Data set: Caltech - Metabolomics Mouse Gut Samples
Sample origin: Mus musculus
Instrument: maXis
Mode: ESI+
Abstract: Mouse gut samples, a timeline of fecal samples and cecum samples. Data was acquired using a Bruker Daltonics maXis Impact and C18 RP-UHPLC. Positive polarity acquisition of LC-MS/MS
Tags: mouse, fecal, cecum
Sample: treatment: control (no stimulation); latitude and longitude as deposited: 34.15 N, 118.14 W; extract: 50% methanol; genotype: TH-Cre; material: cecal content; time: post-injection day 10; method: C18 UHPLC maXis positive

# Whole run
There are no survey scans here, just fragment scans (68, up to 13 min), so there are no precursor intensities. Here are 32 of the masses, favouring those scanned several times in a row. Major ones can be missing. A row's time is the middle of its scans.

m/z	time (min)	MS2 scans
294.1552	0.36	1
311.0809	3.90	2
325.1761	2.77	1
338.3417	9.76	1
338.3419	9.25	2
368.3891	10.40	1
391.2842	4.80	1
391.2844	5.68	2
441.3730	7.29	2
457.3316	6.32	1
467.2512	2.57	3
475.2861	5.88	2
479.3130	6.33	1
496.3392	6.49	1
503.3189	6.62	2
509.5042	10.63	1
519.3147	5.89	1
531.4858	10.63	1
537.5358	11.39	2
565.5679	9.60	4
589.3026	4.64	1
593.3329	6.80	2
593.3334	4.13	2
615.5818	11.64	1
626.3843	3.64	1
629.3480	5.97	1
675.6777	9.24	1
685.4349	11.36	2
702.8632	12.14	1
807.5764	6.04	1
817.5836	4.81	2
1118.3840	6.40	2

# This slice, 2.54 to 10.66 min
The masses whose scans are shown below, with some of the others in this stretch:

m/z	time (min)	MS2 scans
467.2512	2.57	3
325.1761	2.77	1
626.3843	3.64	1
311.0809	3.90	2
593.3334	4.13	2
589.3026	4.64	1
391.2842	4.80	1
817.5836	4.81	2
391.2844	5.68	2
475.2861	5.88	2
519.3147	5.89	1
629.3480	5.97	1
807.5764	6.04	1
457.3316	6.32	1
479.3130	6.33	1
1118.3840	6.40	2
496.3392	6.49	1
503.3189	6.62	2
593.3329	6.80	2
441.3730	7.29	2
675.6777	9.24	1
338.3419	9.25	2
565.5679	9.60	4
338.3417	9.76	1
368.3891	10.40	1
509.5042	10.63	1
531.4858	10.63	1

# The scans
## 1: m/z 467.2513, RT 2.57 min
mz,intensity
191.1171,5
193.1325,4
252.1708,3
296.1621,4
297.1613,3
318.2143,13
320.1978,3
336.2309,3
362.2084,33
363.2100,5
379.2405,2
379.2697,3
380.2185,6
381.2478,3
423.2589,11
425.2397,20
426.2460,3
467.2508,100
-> Ion formula probably C22H35N4O7+.
Possible structures for C22H34N4O7 [M+H]+ (probability):
  CC(=O)NC(CCCCN=c1ccn(CCCCC(NC(C)=O)C(=O)O)c(C)c1O)C(=O)O: 0.23
  other: 0.77
Peak assignments:
  191.1171 C11H15N2O+
  193.1325 C11H17N2O+
  296.1621 C19H22NO2+
  318.2143 C18H28N3O2+ (C4H7NO5 lost)
  336.2309 C21H28N4+•
  362.2084 C19H28N3O4+ (C3H7NO3 lost)
  379.2697 C20H35N4O3+ (C2O4 lost)
  381.2478 C19H33N4O4+ (C3H2O3 lost)
  423.2589 C21H35N4O5+ (CO2 lost)
  425.2397 C20H33N4O6+ (C2H2O lost)
  467.2508 C22H35N4O7+ precursor

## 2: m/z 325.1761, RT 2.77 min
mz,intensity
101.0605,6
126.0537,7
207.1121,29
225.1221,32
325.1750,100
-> Ion C16H25N2O5+, likely [M+H]+ of C16H24N2O5; structure open.
Possible structures for C16H24N2O5 [M+H]+ (probability):
  Z-DAP(BOC)-OL, CC(C)(C)OC(=O)NCC(CO)NC(=O)OCc1ccccc1: 0.13
  CC(C)(C)OC(=O)NC(CO)CNC(=O)OCc1ccccc1: 0.08
  other: 0.79
Peak assignments:
  126.0537 C6H8NO2+ (C10H17NO3 lost)
  207.1121 C11H15N2O2+ (C5H10O3 lost)
  225.1221 C11H17N2O3+ (C5H8O2 lost)
  325.1750 C16H25N2O5+ precursor

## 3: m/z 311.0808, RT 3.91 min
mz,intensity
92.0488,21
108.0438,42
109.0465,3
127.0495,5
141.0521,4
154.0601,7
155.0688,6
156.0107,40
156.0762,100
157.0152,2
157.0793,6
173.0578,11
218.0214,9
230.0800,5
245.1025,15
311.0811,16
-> Likely Sulfadimethoxine, COc1cc(NS(=O)(=O)c2ccc(N)cc2)nc(OC)n1 (C12H14N4O4S, [M+H]+). Class: Benzene and substituted derivatives.
Possible structures for C12H14N4O4S [M+H]+ (probability):
  Sulfadimethoxine, COc1cc(NS(=O)(=O)c2ccc(N)cc2)nc(OC)n1: 0.79
  sulphamoprine, COc1cc(OC)nc(NS(=O)(=O)c2ccc(N)cc2)n1: 0.09
  Sulfadoxine, COc1ncnc(NS(=O)(=O)c2ccc(N)cc2)c1OC: 0.05
  other: 0.07
Peak assignments:
  92.0488 C6H6N+
  108.0438 C6H6NO+
  127.0495 C5H7N2O2+ (C7H8N2O2S lost)
  154.0601 C6H8N3O2+ (C6H7NO2S lost)
  155.0688 C8H11O3+ (C4H4N4OS lost)
  156.0107 C6H6NO2S+ (C6H9N3O2 lost)
  156.0762 C6H10N3O2+ (C6H5NO2S lost)
  218.0214 C6H8N3O4S+ (C6H7N lost)
  245.1025 C12H13N4O2+ (H2O2S lost)
  311.0811 C12H15N4O4S+ precursor

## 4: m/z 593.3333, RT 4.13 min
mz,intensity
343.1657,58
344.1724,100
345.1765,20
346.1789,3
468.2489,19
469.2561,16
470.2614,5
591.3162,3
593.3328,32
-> Ion C33H45N4O6+, likely [M+H]+ of C33H44N4O6; structure open. Class: Tetrapyrroles and derivatives.
Possible structures for C33H44N4O6 [M+H]+ (probability):
  CCC1=C(C)C(Cc2[nH]c(C=C3N=C(CC4NC(=O)C(C)C4CC)C(C)=C3CCC(=O)O)c(CCC(=O)O)c2C)NC1=O (in silico): 0.16
  other: 0.84
Peak assignments:
  344.1724 C22H22N3O+
  469.2561 C28H37O6+ (C5H8N4 lost)
  593.3328 C33H45N4O6+ precursor

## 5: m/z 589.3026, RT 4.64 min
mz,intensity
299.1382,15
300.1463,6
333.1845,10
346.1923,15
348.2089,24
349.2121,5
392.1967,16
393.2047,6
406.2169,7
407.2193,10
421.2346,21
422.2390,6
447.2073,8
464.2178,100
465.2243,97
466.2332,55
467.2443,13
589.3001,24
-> Ion C33H41N4O6+, likely [M+H]+ of C33H40N4O6; structure open. Class: Tetrapyrroles and derivatives.
Possible structures for C33H40N4O6 [M+H]+ (probability):
  CC=C1C(=CC2=NC(=Cc3[nH]c(CC4NC(=O)C(CC)=C4C)c(C)c3CCC(=O)O)C(CCC(=O)O)=C2C)NC(=O)C1C (in silico): 0.13
  other: 0.87
Peak assignments:
  299.1382 C17H19N2O3+
  300.1463 C20H18N3+
  333.1845 C23H25O2+
  348.2089 C15H30N3O6+
  406.2169 C29H28NO+ (C4H13N3O5 lost)
  447.2073 C30H27N2O2+
  465.2243 C28H33O6+ (C5H8N4 lost)
  467.2443 C29H31N4O2+ (C4H10O4 lost)
  589.3001 C33H41N4O6+ precursor

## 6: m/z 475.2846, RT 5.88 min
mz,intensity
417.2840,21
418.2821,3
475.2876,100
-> Ion C22H44NaO9+, likely [M+Na]+ of C22H44O9; structure open.
Possible structures for C22H44O9 [M+Na]+ (probability):
  CCCCCCCCOCCOCCOCCOCCOCCOCCOCC(=O)O: 0.46
  other: 0.54
Peak assignments:
  417.2840 C22H41O7+
  475.2876 C22H44NaO9+ precursor

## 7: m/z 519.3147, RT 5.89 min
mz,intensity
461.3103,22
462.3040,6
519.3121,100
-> [M+Na]+ of C24H48O10; best candidate, uncertain: CCCCCCCCOCCOCCOCCOCCOCCOCCOCCOCC(=O)O. Class: Carboxylic acids and derivatives.
Possible structures for C24H48O10 [M+Na]+ (probability):
  CCCCCCCCOCCOCCOCCOCCOCCOCCOCCOCC(=O)O: 0.60
  other: 0.40
Peak assignments:
  461.3103 C24H45O8+
  519.3121 C24H48NaO10+ precursor

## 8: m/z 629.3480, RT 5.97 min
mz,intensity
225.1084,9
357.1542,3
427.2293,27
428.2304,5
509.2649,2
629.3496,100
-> Ion formula probably C30H54NaO12+.
Peak assignments:
  225.1084 C10H18NaO4+
  357.1542 C17H25O8+
  629.3496 C30H54NaO12+ precursor

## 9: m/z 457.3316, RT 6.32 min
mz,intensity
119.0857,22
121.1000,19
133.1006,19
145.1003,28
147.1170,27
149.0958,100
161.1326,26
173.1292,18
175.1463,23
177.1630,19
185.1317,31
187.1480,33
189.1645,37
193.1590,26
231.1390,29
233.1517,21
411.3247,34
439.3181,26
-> Ion C29H45O4+, likely [M+H]+ of C29H44O4; structure open.
Possible structures for C29H44O4 [M+H]+ (probability):
  30-Norhederagenin, C=C1CCC2(C(=O)O)CCC3(C)C(=CCC4C5(C)CCC(O)C(C)(CO)C5CCC43C)C2C1: 0.11
  CC(C)=CCCC1=C2C(CC3(C)C2CC(O)C2C4(C)CCC(O)C(C)C4CCC23C)OC1=O: 0.04
  other: 0.85
Peak assignments:
  119.0857 C9H11+
  121.1000 C9H13+
  133.1006 C10H13+
  145.1003 C11H13+
  147.1170 C11H15+
  149.0958 C10H13O+
  161.1326 C12H17+
  175.1463 C13H19+
  177.1630 C13H21+
  185.1317 C14H17+
  187.1480 C14H19+
  193.1590 C13H21O+
  233.1517 C15H21O2+
  411.3247 C28H43O2+ (CH2O2 lost)
  439.3181 C29H43O3+ (H2O lost)

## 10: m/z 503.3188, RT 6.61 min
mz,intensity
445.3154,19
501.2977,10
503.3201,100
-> Ion C24H48NaO9+, likely [M+Na]+ of C24H48O9; structure open. This scan alone may not settle the call.
Possible structures for C24H48O9 [M+Na]+ (probability):
  CCCCCCCCCCOCCOCCOCCOCCOCCOCCOCC(=O)O: 0.33
  other: 0.67
Peak assignments:
  445.3154 C24H45O7+
  503.3201 C24H48NaO9+ precursor

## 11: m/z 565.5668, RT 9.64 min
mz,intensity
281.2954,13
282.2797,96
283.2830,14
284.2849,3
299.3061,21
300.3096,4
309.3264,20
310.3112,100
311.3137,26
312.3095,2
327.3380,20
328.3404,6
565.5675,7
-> Likely N-[2-(hexadecanoylamino)ethyl]octadecanamide, CCCCCCCCCCCCCCCCCC(=O)NCCNC(=O)CCCCCCCCCCCCCCC or a close isomer (C36H72N2O2, [M+H]+).
Peak assignments:
  281.2954 C18H37N2+
  282.2797 C18H36NO+
  299.3061 C18H39N2O+
  309.3264 C20H41N2+
  310.3112 C20H40NO+
  565.5675 C36H73N2O2+ precursor

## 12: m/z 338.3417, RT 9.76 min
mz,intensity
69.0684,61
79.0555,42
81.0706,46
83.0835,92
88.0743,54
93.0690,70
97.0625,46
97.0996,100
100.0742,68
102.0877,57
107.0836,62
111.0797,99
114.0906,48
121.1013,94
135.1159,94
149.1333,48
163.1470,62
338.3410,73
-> Tentatively the lipid FA 22:1 amide (C22H43NO, [M+H]+).
Peak assignments:
  69.0684 C5H9+
  81.0706 C6H9+
  88.0743 C4H10NO+
  93.0690 C7H9+
  97.0996 C7H13+
  100.0742 C5H10NO+
  111.0797 C7H11O+
  114.0906 C6H12NO+
  121.1013 C9H13+
  135.1159 C10H15+
  163.1470 C12H19+
  338.3410 C22H44NO+ precursor

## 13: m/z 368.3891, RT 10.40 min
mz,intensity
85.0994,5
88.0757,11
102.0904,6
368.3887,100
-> [M+H]+ of C24H49NO; a weak lead is 4-icosylmorpholine, CCCCCCCCCCCCCCCCCCCCN1CCOCC1 or something close to it.
Peak assignments:
  88.0757 C4H10NO+
  102.0904 C5H12NO+
  368.3887 C24H50NO+ precursor

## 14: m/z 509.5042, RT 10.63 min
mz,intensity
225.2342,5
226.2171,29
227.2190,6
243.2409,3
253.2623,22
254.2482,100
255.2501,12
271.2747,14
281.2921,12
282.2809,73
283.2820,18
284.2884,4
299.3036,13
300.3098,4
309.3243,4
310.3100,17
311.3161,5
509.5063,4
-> [M+H]+ of C32H64N2O2; a weak lead is N-[2-(tetradecanoylamino)ethyl]hexadecanamide, CCCCCCCCCCCCCCCC(=O)NCCNC(=O)CCCCCCCCCCCCC or something close to it. Class: Fatty Acyls.
Peak assignments:
  226.2171 C14H28NO+
  253.2623 C16H33N2+
  254.2482 C16H32NO+
  271.2747 C16H35N2O+
  281.2921 C18H37N2+
  299.3036 C18H39N2O+
  310.3100 C20H40NO+ (C12H25NO lost)
  509.5063 C32H65N2O2+ precursor

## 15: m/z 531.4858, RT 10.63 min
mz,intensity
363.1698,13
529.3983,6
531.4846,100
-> Comes out with scan 14, and the two masses fit one molecule, C32H64N2O2, as [M+H]+ there and [M+Na]+ here. That would make the ion C32H64N2NaO2+.

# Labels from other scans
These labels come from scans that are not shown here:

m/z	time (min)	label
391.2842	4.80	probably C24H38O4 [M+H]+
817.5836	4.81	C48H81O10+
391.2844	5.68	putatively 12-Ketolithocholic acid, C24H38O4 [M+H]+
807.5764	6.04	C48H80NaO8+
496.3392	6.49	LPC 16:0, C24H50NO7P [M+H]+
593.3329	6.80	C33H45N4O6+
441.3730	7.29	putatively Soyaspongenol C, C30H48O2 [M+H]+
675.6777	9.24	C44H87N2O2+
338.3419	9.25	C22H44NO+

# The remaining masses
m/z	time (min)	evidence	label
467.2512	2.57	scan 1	tentatively C22H35N4O7+
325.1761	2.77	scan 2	probably C16H24N2O5 [M+H]+
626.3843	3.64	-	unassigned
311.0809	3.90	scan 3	likely Sulfadimethoxine, C12H14N4O4S [M+H]+, often an added standard
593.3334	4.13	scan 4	probably C33H44N4O6 [M+H]+
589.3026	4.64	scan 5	probably C33H40N4O6 [M+H]+
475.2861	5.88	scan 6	probably C22H44O9 [M+Na]+
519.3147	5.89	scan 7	tentatively CCCCCCCCOCCOCCOCCOCCOCCOCCOCCOCC(=O)O, C24H48O10 [M+Na]+, usually a lab contaminant
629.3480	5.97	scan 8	tentatively C30H54NaO12+
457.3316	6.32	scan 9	probably C29H44O4 [M+H]+
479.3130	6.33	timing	probably [M+Na]+ of the molecule that gives 457.3316 (C29H44O4)
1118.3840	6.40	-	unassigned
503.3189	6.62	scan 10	probably C24H48O9 [M+Na]+
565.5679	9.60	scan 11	likely N-[2-(hexadecanoylamino)ethyl]octadecanamide or an isomer, C36H72N2O2 [M+H]+, usually a lab contaminant
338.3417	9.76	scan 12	tentatively FA 22:1 amide, C22H43NO [M+H]+, usually a lab contaminant
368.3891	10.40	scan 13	tentatively 4-icosylmorpholine or an isomer, C24H49NO [M+H]+, usually a lab contaminant
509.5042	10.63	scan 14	tentatively N-[2-(tetradecanoylamino)ethyl]hexadecanamide or an isomer, C32H64N2O2 [M+H]+, usually a lab contaminant
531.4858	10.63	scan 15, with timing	probably [M+Na]+ of the molecule that gives 509.5042 (C32H64N2O2), usually a lab contaminant

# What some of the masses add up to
- At 6.32 min, 2 masses probably come from one molecule, C29H44O4: 457.3316 [M+H]+ and 479.3130 [M+Na]+.
- At 10.63 min, 2 masses probably come from one molecule, tentatively N-[2-(tetradecanoylamino)ethyl]hexadecanamide or an isomer (C32H64N2O2), usually a lab contaminant: 509.5042 [M+H]+ and 531.4858 [M+Na]+.